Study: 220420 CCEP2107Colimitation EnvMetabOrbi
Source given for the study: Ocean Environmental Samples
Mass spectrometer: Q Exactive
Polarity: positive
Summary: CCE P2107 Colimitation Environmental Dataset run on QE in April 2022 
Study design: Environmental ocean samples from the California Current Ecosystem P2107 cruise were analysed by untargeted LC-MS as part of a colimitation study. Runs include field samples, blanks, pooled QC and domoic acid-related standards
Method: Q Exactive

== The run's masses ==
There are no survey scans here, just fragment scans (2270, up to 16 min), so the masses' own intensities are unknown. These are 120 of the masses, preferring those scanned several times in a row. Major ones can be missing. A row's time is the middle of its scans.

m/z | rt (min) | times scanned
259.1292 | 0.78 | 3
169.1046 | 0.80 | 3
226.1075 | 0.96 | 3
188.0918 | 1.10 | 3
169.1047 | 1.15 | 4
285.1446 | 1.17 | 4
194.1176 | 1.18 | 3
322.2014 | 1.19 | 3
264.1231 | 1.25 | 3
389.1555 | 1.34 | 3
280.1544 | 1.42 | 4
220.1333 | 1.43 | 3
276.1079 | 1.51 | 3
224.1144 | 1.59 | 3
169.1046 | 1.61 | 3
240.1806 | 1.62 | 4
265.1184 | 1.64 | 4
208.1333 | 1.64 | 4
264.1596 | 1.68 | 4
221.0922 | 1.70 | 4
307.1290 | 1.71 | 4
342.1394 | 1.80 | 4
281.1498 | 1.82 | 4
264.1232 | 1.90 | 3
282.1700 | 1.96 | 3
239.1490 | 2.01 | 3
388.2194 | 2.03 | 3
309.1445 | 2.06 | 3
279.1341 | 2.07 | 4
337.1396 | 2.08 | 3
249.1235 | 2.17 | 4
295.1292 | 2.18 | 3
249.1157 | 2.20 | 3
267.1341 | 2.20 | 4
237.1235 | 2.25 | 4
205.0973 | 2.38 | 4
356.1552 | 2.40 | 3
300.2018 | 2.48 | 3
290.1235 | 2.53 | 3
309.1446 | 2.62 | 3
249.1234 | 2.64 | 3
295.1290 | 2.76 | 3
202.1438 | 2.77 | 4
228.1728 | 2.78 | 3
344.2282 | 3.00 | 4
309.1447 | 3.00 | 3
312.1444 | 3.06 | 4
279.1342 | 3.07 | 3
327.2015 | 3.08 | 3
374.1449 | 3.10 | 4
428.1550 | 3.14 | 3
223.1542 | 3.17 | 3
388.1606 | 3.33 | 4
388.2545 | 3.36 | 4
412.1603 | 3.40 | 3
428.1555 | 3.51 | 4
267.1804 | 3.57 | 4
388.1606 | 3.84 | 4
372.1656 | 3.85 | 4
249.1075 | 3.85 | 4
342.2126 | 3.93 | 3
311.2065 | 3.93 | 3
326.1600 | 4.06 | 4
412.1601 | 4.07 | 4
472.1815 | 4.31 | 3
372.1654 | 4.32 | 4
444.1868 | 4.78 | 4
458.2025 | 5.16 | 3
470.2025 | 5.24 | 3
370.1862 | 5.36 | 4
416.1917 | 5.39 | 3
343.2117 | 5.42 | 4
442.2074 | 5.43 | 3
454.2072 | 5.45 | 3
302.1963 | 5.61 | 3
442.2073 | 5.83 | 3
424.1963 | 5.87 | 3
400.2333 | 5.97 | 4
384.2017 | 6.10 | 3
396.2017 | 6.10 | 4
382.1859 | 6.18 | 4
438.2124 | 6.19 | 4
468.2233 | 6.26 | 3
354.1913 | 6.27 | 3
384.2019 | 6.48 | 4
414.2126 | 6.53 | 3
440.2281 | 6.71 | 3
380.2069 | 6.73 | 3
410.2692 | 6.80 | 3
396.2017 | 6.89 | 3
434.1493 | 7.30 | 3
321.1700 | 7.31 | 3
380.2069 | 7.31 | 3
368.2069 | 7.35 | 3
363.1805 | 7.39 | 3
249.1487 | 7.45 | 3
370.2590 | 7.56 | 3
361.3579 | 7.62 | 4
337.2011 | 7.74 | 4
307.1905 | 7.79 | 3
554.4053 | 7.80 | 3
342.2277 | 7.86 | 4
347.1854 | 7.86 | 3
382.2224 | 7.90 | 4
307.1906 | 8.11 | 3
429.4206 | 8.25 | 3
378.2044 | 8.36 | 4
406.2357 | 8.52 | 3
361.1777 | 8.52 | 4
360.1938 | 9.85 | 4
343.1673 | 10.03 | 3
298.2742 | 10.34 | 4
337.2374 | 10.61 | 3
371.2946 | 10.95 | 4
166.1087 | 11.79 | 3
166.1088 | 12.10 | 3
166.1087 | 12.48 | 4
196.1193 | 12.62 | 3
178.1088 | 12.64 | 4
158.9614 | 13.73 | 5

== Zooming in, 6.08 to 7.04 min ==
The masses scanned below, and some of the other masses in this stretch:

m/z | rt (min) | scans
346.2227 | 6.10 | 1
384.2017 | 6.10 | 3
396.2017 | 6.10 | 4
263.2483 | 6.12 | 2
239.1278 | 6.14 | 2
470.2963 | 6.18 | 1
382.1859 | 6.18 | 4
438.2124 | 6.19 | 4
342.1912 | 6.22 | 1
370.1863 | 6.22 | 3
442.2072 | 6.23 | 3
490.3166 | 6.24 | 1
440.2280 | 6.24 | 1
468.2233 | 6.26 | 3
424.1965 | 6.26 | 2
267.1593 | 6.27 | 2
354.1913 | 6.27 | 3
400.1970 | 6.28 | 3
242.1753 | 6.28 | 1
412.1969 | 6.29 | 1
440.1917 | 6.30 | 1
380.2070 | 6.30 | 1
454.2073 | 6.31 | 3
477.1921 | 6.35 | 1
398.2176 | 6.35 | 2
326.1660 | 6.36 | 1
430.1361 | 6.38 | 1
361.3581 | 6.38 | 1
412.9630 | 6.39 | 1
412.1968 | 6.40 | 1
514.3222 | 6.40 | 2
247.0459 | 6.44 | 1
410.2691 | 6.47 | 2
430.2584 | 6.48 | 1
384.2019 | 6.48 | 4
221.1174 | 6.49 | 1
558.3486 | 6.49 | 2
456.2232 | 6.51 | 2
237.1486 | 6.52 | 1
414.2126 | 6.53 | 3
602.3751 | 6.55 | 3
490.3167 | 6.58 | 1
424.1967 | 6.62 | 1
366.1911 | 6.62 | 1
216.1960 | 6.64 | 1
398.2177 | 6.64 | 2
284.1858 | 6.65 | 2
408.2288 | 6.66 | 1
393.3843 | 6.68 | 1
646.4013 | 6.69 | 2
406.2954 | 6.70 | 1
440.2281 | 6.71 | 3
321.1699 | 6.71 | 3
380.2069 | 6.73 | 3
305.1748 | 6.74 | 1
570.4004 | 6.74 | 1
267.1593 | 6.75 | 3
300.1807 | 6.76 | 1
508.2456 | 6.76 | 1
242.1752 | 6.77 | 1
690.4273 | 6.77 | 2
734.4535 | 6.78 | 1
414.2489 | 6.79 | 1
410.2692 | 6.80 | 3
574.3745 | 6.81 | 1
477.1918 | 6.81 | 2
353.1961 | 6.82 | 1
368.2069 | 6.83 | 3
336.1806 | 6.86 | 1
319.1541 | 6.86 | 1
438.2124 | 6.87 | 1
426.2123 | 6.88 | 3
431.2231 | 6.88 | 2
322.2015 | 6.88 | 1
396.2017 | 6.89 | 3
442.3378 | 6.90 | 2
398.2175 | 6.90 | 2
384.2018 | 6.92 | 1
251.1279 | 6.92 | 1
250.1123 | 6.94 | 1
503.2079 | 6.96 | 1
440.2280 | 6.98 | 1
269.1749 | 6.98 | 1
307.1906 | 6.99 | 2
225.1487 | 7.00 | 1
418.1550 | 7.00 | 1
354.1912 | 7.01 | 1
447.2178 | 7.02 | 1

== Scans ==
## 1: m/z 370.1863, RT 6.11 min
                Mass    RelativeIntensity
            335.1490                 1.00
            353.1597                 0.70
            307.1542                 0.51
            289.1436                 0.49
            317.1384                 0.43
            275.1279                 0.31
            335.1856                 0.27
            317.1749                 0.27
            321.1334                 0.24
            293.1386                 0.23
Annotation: Likely formula C18H24O7 ([M+NH4]+, ion C18H28NO7+).
Assigned peaks:
  353.1597 = C18H25O7+ loss of NH3
  335.1490 = C18H23O6+ loss of H2O + NH3
  321.1334 = C17H21O6+
  317.1384 = C18H21O5+ loss of 2 H2O + NH3
  307.1542 = C17H23O5+ loss of CH5NO2
  293.1386 = C16H21O5+ loss of C2H7NO2
  289.1436 = C17H21O4+
  275.1279 = C16H19O4+

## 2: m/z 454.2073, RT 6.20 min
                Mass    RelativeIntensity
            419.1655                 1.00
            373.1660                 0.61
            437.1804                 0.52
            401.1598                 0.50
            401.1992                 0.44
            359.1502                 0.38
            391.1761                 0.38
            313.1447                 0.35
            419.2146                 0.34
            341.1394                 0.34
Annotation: Likely formula C22H28O9 ([M+NH4]+, ion C22H32NO9+).
Assigned peaks:
  437.1804 = C22H29O9+ loss of NH3
  401.1598 = C22H25O7+ loss of 2 H2O + NH3
  391.1761 = C21H27O7+ loss of CH5NO2
  373.1660 = C21H25O6+
  359.1502 = C20H23O6+
  341.1394 = C20H21O5+

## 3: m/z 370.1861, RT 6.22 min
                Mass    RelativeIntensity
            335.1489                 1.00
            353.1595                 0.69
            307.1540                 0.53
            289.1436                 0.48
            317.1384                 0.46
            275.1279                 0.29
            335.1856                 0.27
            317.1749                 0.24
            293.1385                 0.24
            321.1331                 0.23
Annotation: Likely formula C18H24O7 ([M+NH4]+, ion C18H28NO7+).
Assigned peaks:
  353.1595 = C18H25O7+ loss of NH3
  335.1489 = C18H23O6+ loss of H2O + NH3
  321.1331 = C17H21O6+
  317.1384 = C18H21O5+ loss of 2 H2O + NH3
  307.1540 = C17H23O5+ loss of CH5NO2
  293.1385 = C16H21O5+ loss of C2H7NO2
  289.1436 = C17H21O4+
  275.1279 = C16H19O4+

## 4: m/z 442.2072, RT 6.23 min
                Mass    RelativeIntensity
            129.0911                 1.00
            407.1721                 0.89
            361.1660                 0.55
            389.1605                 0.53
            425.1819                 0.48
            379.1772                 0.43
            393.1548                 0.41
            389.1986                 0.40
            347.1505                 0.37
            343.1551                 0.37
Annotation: Composition C21H32NO9+; not identified further.
Assigned peaks:
  425.1819 = C21H29O9+ loss of NH3
  393.1548 = C20H25O8+
  389.1605 = C21H25O7+ loss of 2 H2O + NH3
  343.1551 = C20H23O5+
  129.0911 = C7H13O2+

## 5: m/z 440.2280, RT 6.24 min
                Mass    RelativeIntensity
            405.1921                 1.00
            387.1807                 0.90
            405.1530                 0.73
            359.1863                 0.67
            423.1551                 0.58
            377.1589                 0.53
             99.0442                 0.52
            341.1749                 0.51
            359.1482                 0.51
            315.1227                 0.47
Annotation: Likely formula C22H30O8 ([M+NH4]+, ion C22H34NO8+).
Assigned peaks:
  405.1921 = C22H29O7+ loss of H2O + NH3
  387.1807 = C22H27O6+ loss of 2 H2O + NH3
  377.1589 = C20H25O7+
  359.1863 = C21H27O5+
  341.1749 = C21H25O4+
  99.0442 = C5H7O2+

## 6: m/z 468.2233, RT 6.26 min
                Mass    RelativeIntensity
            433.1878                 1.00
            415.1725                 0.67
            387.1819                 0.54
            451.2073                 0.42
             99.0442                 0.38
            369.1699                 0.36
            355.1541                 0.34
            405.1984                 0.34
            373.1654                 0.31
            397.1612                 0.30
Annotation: Likely formula C23H30O9 ([M+NH4]+, ion C23H34NO9+).
Assigned peaks:
  373.1654 = C21H25O6+
  369.1699 = C22H25O5+
  355.1541 = C21H23O5+
  99.0442 = C5H7O2+

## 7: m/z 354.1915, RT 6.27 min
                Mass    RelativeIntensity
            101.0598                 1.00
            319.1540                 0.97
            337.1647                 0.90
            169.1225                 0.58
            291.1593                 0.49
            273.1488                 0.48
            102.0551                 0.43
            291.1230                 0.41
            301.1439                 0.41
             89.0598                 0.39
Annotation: Composition C18H28NO6+; not identified further.
Assigned peaks:
  337.1647 = C18H25O6+ loss of NH3
  319.1540 = C18H23O5+ loss of H2O + NH3
  301.1439 = C18H21O4+ loss of 2 H2O + NH3
  291.1593 = C17H23O4+ loss of CH5NO2
  291.1230 = C16H19O5+
  273.1488 = C17H21O3+
  169.1225 = C10H17O2+
  101.0598 = C5H9O2+
  89.0598 = C4H9O2+

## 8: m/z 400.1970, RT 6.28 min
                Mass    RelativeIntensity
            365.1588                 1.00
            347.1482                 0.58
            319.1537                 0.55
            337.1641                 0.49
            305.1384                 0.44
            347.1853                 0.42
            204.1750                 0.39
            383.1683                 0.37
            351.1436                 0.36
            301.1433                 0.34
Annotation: Composition C19H30NO8+; not identified further.
Assigned peaks:
  365.1588 = C19H25O7+ loss of H2O + NH3
  351.1436 = C18H23O7+
  337.1641 = C18H25O6+ loss of CH5NO2
  319.1537 = C18H23O5+
  305.1384 = C17H21O5+
  301.1433 = C18H21O4+
  204.1750 = C14H22N+

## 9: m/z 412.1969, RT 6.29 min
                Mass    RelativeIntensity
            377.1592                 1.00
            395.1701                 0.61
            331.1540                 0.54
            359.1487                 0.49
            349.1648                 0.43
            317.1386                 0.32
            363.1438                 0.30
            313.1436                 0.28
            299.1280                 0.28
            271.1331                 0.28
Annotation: Likely formula C20H26O8 ([M+NH4]+, ion C20H30NO8+).
Assigned peaks:
  395.1701 = C20H27O8+ loss of NH3
  377.1592 = C20H25O7+ loss of H2O + NH3
  363.1438 = C19H23O7+
  359.1487 = C20H23O6+ loss of 2 H2O + NH3
  349.1648 = C19H25O6+ loss of CH5NO2
  331.1540 = C19H23O5+
  317.1386 = C18H21O5+
  313.1436 = C19H21O4+
  299.1280 = C18H19O4+
  271.1331 = C17H19O3+

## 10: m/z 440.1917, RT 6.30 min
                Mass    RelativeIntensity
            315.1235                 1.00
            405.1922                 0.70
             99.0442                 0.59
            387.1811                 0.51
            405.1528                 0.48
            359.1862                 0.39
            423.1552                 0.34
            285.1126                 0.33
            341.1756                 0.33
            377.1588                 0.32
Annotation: Likely formula C21H26O9 ([M+NH4]+, ion C21H30NO9+).
Assigned peaks:
  377.1588 = C20H25O7+ loss of CH5NO2
  315.1235 = C18H19O5+
  99.0442 = C5H7O2+

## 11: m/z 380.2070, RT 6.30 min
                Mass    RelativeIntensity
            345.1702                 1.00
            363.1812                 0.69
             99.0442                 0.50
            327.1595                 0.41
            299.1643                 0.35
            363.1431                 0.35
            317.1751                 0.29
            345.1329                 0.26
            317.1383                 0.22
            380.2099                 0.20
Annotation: Likely formula C20H26O6 ([M+NH4]+, ion C20H30NO6+).
Assigned peaks:
  380.2099 = C20H30NO6+ precursor
  363.1812 = C20H27O6+ loss of NH3
  345.1702 = C20H25O5+ loss of H2O + NH3
  327.1595 = C20H23O4+ loss of 2 H2O + NH3
  317.1751 = C19H25O4+ loss of CH5NO2
  317.1383 = C18H21O5+
  299.1643 = C19H23O3+
  99.0442 = C5H7O2+

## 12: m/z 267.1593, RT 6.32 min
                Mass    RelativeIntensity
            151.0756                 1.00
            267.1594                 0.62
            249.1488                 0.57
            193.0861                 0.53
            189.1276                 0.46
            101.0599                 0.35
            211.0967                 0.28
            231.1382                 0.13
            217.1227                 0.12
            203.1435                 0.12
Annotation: Composition C15H23O4+; not identified further.
Assigned peaks:
  267.1594 = C15H23O4+ precursor
  249.1488 = C15H21O3+ loss of H2O
  231.1382 = C15H19O2+ loss of 2 H2O
  217.1227 = C14H17O2+
  211.0967 = C11H15O4+ loss of C4H8
  203.1435 = C14H19O+ loss of CH2O2 + H2O
  193.0861 = C11H13O3+ loss of C4H10O
  189.1276 = C13H17O+ loss of C2H6O3
  151.0756 = C9H11O2+
  101.0599 = C5H9O2+

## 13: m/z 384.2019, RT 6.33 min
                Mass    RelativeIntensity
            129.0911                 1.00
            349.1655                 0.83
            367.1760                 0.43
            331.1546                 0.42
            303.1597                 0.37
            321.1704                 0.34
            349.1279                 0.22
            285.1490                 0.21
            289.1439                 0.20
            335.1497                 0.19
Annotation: Likely formula C19H26O7 ([M+NH4]+, ion C19H30NO7+).
Assigned peaks:
  367.1760 = C19H27O7+ loss of NH3
  349.1655 = C19H25O6+ loss of H2O + NH3
  335.1497 = C18H23O6+
  331.1546 = C19H23O5+ loss of 2 H2O + NH3
  321.1704 = C18H25O5+ loss of CH5NO2
  303.1597 = C18H23O4+
  289.1439 = C17H21O4+
  285.1490 = C18H21O3+
  129.0911 = C7H13O2+

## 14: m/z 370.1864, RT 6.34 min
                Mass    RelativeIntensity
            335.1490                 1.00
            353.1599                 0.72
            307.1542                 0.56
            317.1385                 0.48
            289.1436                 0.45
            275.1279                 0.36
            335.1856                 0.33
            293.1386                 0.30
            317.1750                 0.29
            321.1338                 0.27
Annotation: Composition C18H28NO7+; not identified further.
Assigned peaks:
  353.1599 = C18H25O7+ loss of NH3
  335.1490 = C18H23O6+ loss of H2O + NH3
  321.1338 = C17H21O6+
  317.1385 = C18H21O5+ loss of 2 H2O + NH3
  307.1542 = C17H23O5+ loss of CH5NO2
  293.1386 = C16H21O5+ loss of C2H7NO2
  289.1436 = C17H21O4+
  275.1279 = C16H19O4+

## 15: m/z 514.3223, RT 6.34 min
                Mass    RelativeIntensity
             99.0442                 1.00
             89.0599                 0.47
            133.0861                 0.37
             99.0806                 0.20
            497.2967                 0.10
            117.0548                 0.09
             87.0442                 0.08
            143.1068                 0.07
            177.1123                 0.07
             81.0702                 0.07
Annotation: Likely formula C23H44O11 ([M+NH4]+, ion C23H48NO11+).
Assigned peaks:
  497.2967 = C23H45O11+ loss of NH3
  177.1123 = C8H17O4+
  143.1068 = C8H15O2+
  117.0548 = C5H9O3+
  99.0806 = C6H11O+
  99.0442 = C5H7O2+
  89.0599 = C4H9O2+
  87.0442 = C4H7O2+
  81.0702 = C6H9+

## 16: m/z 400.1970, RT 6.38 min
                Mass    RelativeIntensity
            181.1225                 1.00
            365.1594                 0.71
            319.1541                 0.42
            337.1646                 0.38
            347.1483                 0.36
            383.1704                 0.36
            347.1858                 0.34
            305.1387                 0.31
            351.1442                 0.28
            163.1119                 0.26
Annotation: Likely formula C19H26O8 ([M+NH4]+, ion C19H30NO8+).
Assigned peaks:
  383.1704 = C19H27O8+ loss of NH3
  365.1594 = C19H25O7+ loss of H2O + NH3
  351.1442 = C18H23O7+
  347.1483 = C19H23O6+ loss of 2 H2O + NH3
  337.1646 = C18H25O6+ loss of CH5NO2
  319.1541 = C18H23O5+
  305.1387 = C17H21O5+
  181.1225 = C11H17O2+
  163.1119 = C11H15O+

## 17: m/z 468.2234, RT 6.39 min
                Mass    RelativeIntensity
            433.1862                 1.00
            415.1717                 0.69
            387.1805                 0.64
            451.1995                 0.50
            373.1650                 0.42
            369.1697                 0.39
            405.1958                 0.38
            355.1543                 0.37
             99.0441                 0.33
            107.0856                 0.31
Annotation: Likely formula C23H30O9 ([M+NH4]+, ion C23H34NO9+).
Assigned peaks:
  433.1862 = C23H29O8+ loss of H2O + NH3
  387.1805 = C22H27O6+
  373.1650 = C21H25O6+
  369.1697 = C22H25O5+
  355.1543 = C21H23O5+
  107.0856 = C8H11+
  99.0441 = C5H7O2+

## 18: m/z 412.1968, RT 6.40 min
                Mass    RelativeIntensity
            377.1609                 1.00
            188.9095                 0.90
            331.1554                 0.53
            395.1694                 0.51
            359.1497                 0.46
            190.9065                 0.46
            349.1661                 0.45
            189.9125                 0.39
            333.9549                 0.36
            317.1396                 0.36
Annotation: Likely formula C20H26O8 ([M+NH4]+, ion C20H30NO8+).
Assigned peaks:
  395.1694 = C20H27O8+ loss of NH3
  377.1609 = C20H25O7+ loss of H2O + NH3
  359.1497 = C20H23O6+ loss of 2 H2O + NH3
  317.1396 = C18H21O5+

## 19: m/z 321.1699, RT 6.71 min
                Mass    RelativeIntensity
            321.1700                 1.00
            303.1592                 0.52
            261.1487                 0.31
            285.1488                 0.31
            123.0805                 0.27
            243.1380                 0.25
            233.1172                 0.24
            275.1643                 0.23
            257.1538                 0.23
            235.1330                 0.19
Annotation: Composition C18H25O5+; not identified further.
Assigned peaks:
  321.1700 = C18H25O5+ precursor
  303.1592 = C18H23O4+ loss of H2O
  285.1488 = C18H21O3+ loss of 2 H2O
  275.1643 = C17H23O3+ loss of CH2O2
  261.1487 = C16H21O3+ loss of C2H4O2
  257.1538 = C17H21O2+ loss of CH2O2 + H2O
  243.1380 = C16H19O2+ loss of C2H6O3
  235.1330 = C14H19O3+ loss of C4H6O2
  233.1172 = C14H17O3+ loss of C4H8O2
  123.0805 = C8H11O+

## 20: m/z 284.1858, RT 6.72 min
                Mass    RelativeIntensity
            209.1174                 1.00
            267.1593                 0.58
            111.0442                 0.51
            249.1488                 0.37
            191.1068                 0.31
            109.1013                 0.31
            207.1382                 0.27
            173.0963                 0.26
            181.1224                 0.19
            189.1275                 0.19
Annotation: Likely formula C15H22O4 ([M+NH4]+, ion C15H26NO4+).
Assigned peaks:
  267.1593 = C15H23O4+ loss of NH3
  249.1488 = C15H21O3+ loss of H2O + NH3
  209.1174 = C12H17O3+ loss of C3H9NO
  207.1382 = C13H19O2+ loss of C2H7NO2
  191.1068 = C12H15O2+
  189.1275 = C13H17O+
  181.1224 = C11H17O2+
  173.0963 = C12H13O+
  111.0442 = C6H7O2+
  109.1013 = C8H13+

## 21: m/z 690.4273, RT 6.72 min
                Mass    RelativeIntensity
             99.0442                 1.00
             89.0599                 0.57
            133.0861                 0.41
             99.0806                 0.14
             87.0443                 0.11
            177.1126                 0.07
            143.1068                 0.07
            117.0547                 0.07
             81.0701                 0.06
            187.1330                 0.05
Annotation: Likely formula C31H60O15 ([M+NH4]+, ion C31H64NO15+). Class: Organooxygen compounds.
Assigned peaks:
  187.1330 = C10H19O3+
  177.1126 = C8H17O4+
  143.1068 = C8H15O2+
  117.0547 = C5H9O3+
  99.0806 = C6H11O+
  99.0442 = C5H7O2+
  89.0599 = C4H9O2+
  87.0443 = C4H7O2+
  81.0701 = C6H9+
Candidates for C31H60O15 [M+NH4]+, with the chance of each:
  C#CCOCCOCCOCCOCCOCCOCCOCCOCCOCCOCCOCCOCCOCCOCCO: 19%
  C=CC(=O)OCCOCCOCCOCCOCCOCCOCCOCCOCCOCCOCCOCCOCCOCC: 6%
  none of these: 75%

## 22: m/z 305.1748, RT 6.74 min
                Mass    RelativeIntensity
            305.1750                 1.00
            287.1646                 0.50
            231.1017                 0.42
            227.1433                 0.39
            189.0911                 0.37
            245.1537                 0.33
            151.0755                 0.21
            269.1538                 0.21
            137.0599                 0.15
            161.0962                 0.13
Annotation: Composition C18H25O4+; not identified further.
Assigned peaks:
  305.1750 = C18H25O4+ precursor
  287.1646 = C18H23O3+ loss of H2O
  269.1538 = C18H21O2+ loss of 2 H2O
  245.1537 = C16H21O2+ loss of C2H4O2
  231.1017 = C14H15O3+ loss of C4H10O
  227.1433 = C16H19O+ loss of C2H6O3
  189.0911 = C12H13O2+
  161.0962 = C11H13O+
  151.0755 = C9H11O2+
  137.0599 = C8H9O2+

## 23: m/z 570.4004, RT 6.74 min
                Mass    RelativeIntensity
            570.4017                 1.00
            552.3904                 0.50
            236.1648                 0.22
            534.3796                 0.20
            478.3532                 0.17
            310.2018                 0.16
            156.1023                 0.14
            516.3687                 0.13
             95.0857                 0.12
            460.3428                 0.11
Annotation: Likely formula C31H55NO8 ([M+H]+, ion C31H56NO8+).
Assigned peaks:
  570.4017 = C31H56NO8+ precursor
  552.3904 = C31H54NO7+ loss of H2O
  534.3796 = C31H52NO6+ loss of 2 H2O
  516.3687 = C31H50NO5+ loss of 3 H2O
  478.3532 = C28H48NO5+ loss of C3H8O3
  460.3428 = C28H46NO4+
  310.2018 = C17H28NO4+
  236.1648 = C14H22NO2+
  156.1023 = C8H14NO2+
  95.0857 = C7H11+

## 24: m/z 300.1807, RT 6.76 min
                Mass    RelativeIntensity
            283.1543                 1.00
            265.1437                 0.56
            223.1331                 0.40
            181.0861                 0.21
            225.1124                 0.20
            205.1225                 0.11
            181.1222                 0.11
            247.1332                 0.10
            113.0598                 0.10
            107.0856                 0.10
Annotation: Likely formula C15H22O5 ([M+NH4]+, ion C15H26NO5+).
Assigned peaks:
  283.1543 = C15H23O5+ loss of NH3
  265.1437 = C15H21O4+ loss of H2O + NH3
  247.1332 = C15H19O3+ loss of 2 H2O + NH3
  225.1124 = C12H17O4+ loss of C3H9NO
  223.1331 = C13H19O3+ loss of C2H7NO2
  205.1225 = C13H17O2+
  181.1222 = C11H17O2+
  181.0861 = C10H13O3+
  113.0598 = C6H9O2+
  107.0856 = C8H11+

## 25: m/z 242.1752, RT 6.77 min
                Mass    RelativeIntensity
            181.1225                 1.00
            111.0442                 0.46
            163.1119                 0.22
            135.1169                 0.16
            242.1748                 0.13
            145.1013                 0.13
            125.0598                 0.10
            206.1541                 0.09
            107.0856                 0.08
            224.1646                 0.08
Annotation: Composition C13H24NO3+; not identified further.
Assigned peaks:
  242.1748 = C13H24NO3+ precursor
  224.1646 = C13H22NO2+ loss of H2O
  206.1541 = C13H20NO+ loss of 2 H2O
  181.1225 = C11H17O2+ loss of C2H7NO
  163.1119 = C11H15O+
  135.1169 = C10H15+
  125.0598 = C7H9O2+
  111.0442 = C6H7O2+
  107.0856 = C8H11+

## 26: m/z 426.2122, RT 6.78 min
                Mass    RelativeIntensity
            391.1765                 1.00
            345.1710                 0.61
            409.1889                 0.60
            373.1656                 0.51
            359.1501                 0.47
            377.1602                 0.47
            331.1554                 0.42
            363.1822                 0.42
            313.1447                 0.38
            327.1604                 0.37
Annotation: Likely formula C21H28O8 ([M+NH4]+, ion C21H32NO8+).
Assigned peaks:
  391.1765 = C21H27O7+ loss of H2O + NH3
  377.1602 = C20H25O7+
  373.1656 = C21H25O6+ loss of 2 H2O + NH3
  359.1501 = C20H23O6+
  313.1447 = C19H21O4+

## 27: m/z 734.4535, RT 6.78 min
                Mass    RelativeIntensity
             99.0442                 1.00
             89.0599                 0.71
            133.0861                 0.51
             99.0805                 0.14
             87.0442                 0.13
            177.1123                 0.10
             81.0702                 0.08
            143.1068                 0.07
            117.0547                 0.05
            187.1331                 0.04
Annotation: Likely formula C33H64O16 ([M+NH4]+, ion C33H68NO16+).
Assigned peaks:
  177.1123 = C8H17O4+
  143.1068 = C8H15O2+
  117.0547 = C5H9O3+
  99.0805 = C6H11O+
  99.0442 = C5H7O2+
  89.0599 = C4H9O2+
  87.0442 = C4H7O2+
  81.0702 = C6H9+

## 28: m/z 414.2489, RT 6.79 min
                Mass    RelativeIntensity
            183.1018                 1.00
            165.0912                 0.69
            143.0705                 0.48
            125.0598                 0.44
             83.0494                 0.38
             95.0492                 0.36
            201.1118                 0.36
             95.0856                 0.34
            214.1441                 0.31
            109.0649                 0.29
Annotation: Likely formula C21H35NO7 ([M+H]+, ion C21H36NO7+).
Assigned peaks:
  214.1441 = C11H20NO3+
  201.1118 = C10H17O4+
  183.1018 = C10H15O3+
  165.0912 = C10H13O2+
  143.0705 = C7H11O3+
  125.0598 = C7H9O2+
  109.0649 = C7H9O+
  95.0856 = C7H11+
  95.0492 = C6H7O+
  83.0494 = C5H7O+

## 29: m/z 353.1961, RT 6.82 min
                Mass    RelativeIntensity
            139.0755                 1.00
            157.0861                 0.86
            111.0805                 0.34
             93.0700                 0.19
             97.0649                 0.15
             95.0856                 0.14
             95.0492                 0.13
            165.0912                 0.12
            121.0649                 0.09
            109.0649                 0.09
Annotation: Composition C19H29O6+; not identified further.
Assigned peaks:
  165.0912 = C10H13O2+
  157.0861 = C8H13O3+
  139.0755 = C8H11O2+
  121.0649 = C8H9O+
  111.0805 = C7H11O+
  109.0649 = C7H9O+
  97.0649 = C6H9O+
  95.0856 = C7H11+
  95.0492 = C6H7O+
  93.0700 = C7H9+

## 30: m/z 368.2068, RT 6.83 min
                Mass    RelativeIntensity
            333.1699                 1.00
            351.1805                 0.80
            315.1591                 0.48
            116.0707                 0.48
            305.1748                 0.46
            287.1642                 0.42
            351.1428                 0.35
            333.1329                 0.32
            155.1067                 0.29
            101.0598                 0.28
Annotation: Composition C19H30NO6+; not identified further.
Assigned peaks:
  351.1805 = C19H27O6+ loss of NH3
  333.1699 = C19H25O5+ loss of H2O + NH3
  315.1591 = C19H23O4+ loss of 2 H2O + NH3
  305.1748 = C18H25O4+ loss of CH5NO2
  287.1642 = C18H23O3+
  155.1067 = C9H15O2+
  101.0598 = C5H9O2+

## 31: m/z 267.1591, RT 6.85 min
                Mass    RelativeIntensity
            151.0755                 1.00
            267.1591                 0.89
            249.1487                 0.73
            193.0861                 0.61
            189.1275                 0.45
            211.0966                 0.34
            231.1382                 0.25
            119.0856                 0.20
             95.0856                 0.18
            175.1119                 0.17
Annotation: Composition C15H23O4+; not identified further.
Assigned peaks:
  267.1591 = C15H23O4+ precursor
  249.1487 = C15H21O3+ loss of H2O
  231.1382 = C15H19O2+ loss of 2 H2O
  211.0966 = C11H15O4+ loss of C4H8
  193.0861 = C11H13O3+ loss of C4H10O
  189.1275 = C13H17O+ loss of C2H6O3
  175.1119 = C12H15O+ loss of C3H8O3
  151.0755 = C9H11O2+
  119.0856 = C9H11+
  95.0856 = C7H11+

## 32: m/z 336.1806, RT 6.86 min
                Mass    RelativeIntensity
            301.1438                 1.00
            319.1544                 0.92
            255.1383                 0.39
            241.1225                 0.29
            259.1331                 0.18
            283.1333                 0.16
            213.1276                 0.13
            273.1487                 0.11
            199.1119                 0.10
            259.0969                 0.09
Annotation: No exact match. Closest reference: Psilostachyin B, C=C1C(=O)OC2C1CCC(C)=C1CCC(=O)OC12C ([M+NH4]+ 280.1543), shifted by +56.0262 (+C3H4O). 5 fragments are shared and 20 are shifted. So [M+NH4]+ of C18H22O5. The link is tentative.
Assigned peaks:
  319.1544 = C18H23O5+ loss of NH3
  301.1438 = C18H21O4+ loss of H2O + NH3
  283.1333 = C18H19O3+ loss of 2 H2O + NH3
  273.1487 = C17H21O3+ loss of CH5NO2
  259.1331 = C16H19O3+ loss of C2H7NO2
  259.0969 = C15H15O4+
  255.1383 = C17H19O2+
  241.1225 = C16H17O2+
  213.1276 = C15H17O+
  199.1119 = C14H15O+

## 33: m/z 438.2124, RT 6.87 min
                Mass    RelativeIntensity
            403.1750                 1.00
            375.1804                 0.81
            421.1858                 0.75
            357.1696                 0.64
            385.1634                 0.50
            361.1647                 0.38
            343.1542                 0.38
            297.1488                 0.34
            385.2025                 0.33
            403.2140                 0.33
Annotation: Likely formula C22H28O8 ([M+NH4]+, ion C22H32NO8+).
Assigned peaks:
  421.1858 = C22H29O8+ loss of NH3
  403.1750 = C22H27O7+ loss of H2O + NH3
  375.1804 = C21H27O6+ loss of CH5NO2
  361.1647 = C20H25O6+ loss of C2H7NO2
  357.1696 = C21H25O5+
  343.1542 = C20H23O5+
  297.1488 = C19H21O3+

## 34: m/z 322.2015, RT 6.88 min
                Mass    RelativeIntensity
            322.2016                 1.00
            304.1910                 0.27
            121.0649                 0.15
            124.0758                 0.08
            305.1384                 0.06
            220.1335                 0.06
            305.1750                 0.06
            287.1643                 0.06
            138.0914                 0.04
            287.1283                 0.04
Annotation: Composition C18H28NO4+; not identified further.
Assigned peaks:
  322.2016 = C18H28NO4+ precursor
  305.1750 = C18H25O4+ loss of NH3
  304.1910 = C18H26NO3+ loss of H2O
  287.1643 = C18H23O3+ loss of H2O + NH3
  220.1335 = C13H18NO2+
  138.0914 = C8H12NO+
  124.0758 = C7H10NO+
  121.0649 = C8H9O+

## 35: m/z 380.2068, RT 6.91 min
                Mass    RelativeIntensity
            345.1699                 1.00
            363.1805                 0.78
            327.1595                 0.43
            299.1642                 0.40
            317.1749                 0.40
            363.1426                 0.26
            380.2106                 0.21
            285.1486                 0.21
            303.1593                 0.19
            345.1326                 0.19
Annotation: Likely formula C20H26O6 ([M+NH4]+, ion C20H30NO6+).
Assigned peaks:
  380.2106 = C20H30NO6+ precursor
  363.1805 = C20H27O6+ loss of NH3
  345.1699 = C20H25O5+ loss of H2O + NH3
  327.1595 = C20H23O4+ loss of 2 H2O + NH3
  317.1749 = C19H25O4+ loss of CH5NO2
  303.1593 = C18H23O4+ loss of C2H7NO2
  299.1642 = C19H23O3+
  285.1486 = C18H21O3+

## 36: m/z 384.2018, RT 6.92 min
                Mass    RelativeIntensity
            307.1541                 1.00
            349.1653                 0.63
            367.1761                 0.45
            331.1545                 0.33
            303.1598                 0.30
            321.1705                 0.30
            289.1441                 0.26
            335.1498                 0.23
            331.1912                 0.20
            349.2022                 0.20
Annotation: Likely formula C19H26O7 ([M+NH4]+, ion C19H30NO7+).
Assigned peaks:
  367.1761 = C19H27O7+ loss of NH3
  349.1653 = C19H25O6+ loss of H2O + NH3
  335.1498 = C18H23O6+
  331.1545 = C19H23O5+ loss of 2 H2O + NH3
  321.1705 = C18H25O5+ loss of CH5NO2
  307.1541 = C17H23O5+ loss of C2H7NO2
  303.1598 = C18H23O4+
  289.1441 = C17H21O4+

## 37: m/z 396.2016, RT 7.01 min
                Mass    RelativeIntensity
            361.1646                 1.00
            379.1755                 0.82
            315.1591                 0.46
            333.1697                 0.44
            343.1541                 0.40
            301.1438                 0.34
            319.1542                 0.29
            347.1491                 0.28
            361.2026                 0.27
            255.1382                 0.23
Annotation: Likely formula C20H26O7 ([M+NH4]+, ion C20H30NO7+).
Assigned peaks:
  379.1755 = C20H27O7+ loss of NH3
  361.1646 = C20H25O6+ loss of H2O + NH3
  347.1491 = C19H23O6+
  343.1541 = C20H23O5+ loss of 2 H2O + NH3
  333.1697 = C19H25O5+ loss of CH5NO2
  319.1542 = C18H23O5+ loss of C2H7NO2
  315.1591 = C19H23O4+
  301.1438 = C18H21O4+
  255.1382 = C17H19O2+

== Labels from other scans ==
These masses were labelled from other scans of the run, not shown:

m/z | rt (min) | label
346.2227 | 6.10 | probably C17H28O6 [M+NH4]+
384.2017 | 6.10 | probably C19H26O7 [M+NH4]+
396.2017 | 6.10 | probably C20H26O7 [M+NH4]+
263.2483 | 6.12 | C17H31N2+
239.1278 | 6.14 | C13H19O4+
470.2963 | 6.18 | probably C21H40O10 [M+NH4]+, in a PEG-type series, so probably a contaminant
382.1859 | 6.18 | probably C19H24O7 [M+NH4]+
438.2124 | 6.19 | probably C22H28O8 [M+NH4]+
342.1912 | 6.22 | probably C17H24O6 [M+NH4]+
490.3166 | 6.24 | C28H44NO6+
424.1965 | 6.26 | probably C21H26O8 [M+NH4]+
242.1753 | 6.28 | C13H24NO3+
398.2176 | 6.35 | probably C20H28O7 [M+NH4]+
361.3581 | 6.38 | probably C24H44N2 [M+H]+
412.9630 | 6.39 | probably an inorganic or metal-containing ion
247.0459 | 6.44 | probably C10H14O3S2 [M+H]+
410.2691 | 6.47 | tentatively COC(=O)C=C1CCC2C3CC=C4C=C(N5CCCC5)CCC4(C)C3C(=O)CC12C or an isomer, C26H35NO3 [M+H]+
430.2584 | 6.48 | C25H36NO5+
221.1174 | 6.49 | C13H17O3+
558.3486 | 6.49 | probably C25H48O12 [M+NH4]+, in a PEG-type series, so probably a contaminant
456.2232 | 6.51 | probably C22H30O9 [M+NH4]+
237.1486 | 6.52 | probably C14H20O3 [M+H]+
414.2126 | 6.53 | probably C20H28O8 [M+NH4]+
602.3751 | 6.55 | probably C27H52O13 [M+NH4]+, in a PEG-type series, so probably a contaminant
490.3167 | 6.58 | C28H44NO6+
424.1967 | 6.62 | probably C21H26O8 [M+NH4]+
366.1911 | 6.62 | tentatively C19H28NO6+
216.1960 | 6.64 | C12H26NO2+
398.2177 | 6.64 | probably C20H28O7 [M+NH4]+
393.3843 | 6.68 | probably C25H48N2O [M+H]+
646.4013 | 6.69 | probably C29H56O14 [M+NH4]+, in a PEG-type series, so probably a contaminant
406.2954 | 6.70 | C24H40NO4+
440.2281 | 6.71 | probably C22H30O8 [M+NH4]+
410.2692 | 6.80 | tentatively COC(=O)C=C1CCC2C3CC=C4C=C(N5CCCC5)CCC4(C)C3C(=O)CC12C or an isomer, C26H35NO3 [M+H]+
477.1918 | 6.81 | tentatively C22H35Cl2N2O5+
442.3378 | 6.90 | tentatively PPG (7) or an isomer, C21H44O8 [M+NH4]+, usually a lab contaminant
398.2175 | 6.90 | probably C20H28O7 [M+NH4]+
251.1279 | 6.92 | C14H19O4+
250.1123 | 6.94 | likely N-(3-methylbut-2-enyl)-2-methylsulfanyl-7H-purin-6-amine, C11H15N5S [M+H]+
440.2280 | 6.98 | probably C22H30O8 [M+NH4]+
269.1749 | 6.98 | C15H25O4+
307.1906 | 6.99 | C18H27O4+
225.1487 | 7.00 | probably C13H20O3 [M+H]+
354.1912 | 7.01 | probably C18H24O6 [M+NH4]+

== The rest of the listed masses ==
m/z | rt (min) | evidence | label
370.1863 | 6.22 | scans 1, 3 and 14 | probably C18H24O7 [M+NH4]+
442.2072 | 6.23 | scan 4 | C21H32NO9+
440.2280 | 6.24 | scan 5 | probably C22H30O8 [M+NH4]+
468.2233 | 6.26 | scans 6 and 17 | probably C23H30O9 [M+NH4]+
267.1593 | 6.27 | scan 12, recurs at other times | C15H23O4+ (perhaps background, or a peak's tail)
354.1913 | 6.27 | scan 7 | C18H28NO6+
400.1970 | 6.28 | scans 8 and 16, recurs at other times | probably C19H26O8 [M+NH4]+ (perhaps background, or a peak's tail)
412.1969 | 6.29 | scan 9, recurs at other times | probably C20H26O8 [M+NH4]+ (perhaps background, or a peak's tail)
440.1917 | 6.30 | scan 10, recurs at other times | probably C21H26O9 [M+NH4]+ (perhaps background, or a peak's tail)
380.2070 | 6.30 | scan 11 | probably C20H26O6 [M+NH4]+
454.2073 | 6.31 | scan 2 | probably C22H28O9 [M+NH4]+
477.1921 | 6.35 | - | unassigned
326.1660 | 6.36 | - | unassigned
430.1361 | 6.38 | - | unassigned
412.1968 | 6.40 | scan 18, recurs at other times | probably C20H26O8 [M+NH4]+ (perhaps background, or a peak's tail)
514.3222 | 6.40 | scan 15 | probably C23H44O11 [M+NH4]+, in a PEG-type series, so probably a contaminant
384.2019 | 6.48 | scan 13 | probably C19H26O7 [M+NH4]+
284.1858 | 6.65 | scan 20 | probably C15H22O4 [M+NH4]+
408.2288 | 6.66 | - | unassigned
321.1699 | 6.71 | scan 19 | C18H25O5+
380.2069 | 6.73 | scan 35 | probably C20H26O6 [M+NH4]+
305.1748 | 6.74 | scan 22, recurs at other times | C18H25O4+ (perhaps background, or a peak's tail)
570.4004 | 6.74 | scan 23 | probably C31H55NO8 [M+H]+
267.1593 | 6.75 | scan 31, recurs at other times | C15H23O4+ (perhaps background, or a peak's tail)
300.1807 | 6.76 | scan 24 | probably C15H22O5 [M+NH4]+
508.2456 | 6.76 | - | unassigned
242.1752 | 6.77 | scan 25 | C13H24NO3+
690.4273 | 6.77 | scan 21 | probably C31H60O15 [M+NH4]+, in a PEG-type series, so probably a contaminant
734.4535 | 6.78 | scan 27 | probably C33H64O16 [M+NH4]+, in a PEG-type series, so probably a contaminant
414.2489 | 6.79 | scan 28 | probably C21H35NO7 [M+H]+
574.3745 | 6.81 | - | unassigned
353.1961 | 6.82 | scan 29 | C19H29O6+
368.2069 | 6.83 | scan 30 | C19H30NO6+
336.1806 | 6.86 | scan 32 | probably C18H22O5 [M+NH4]+
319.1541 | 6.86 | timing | probably [M+H]+ of the molecule that gives 336.1806 (C18H22O5)
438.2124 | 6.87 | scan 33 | probably C22H28O8 [M+NH4]+
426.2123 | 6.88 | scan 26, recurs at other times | probably C21H28O8 [M+NH4]+ (perhaps background, or a peak's tail)
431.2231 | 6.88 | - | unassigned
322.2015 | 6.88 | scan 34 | C18H28NO4+
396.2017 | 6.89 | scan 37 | probably C20H26O7 [M+NH4]+
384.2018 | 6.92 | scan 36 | probably C19H26O7 [M+NH4]+
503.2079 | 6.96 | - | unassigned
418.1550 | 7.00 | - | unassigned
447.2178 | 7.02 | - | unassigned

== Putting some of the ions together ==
- At 6.86 min, 2 masses probably come from one molecule, C18H22O5: 336.1806 [M+NH4]+ and 319.1541 [M+H]+.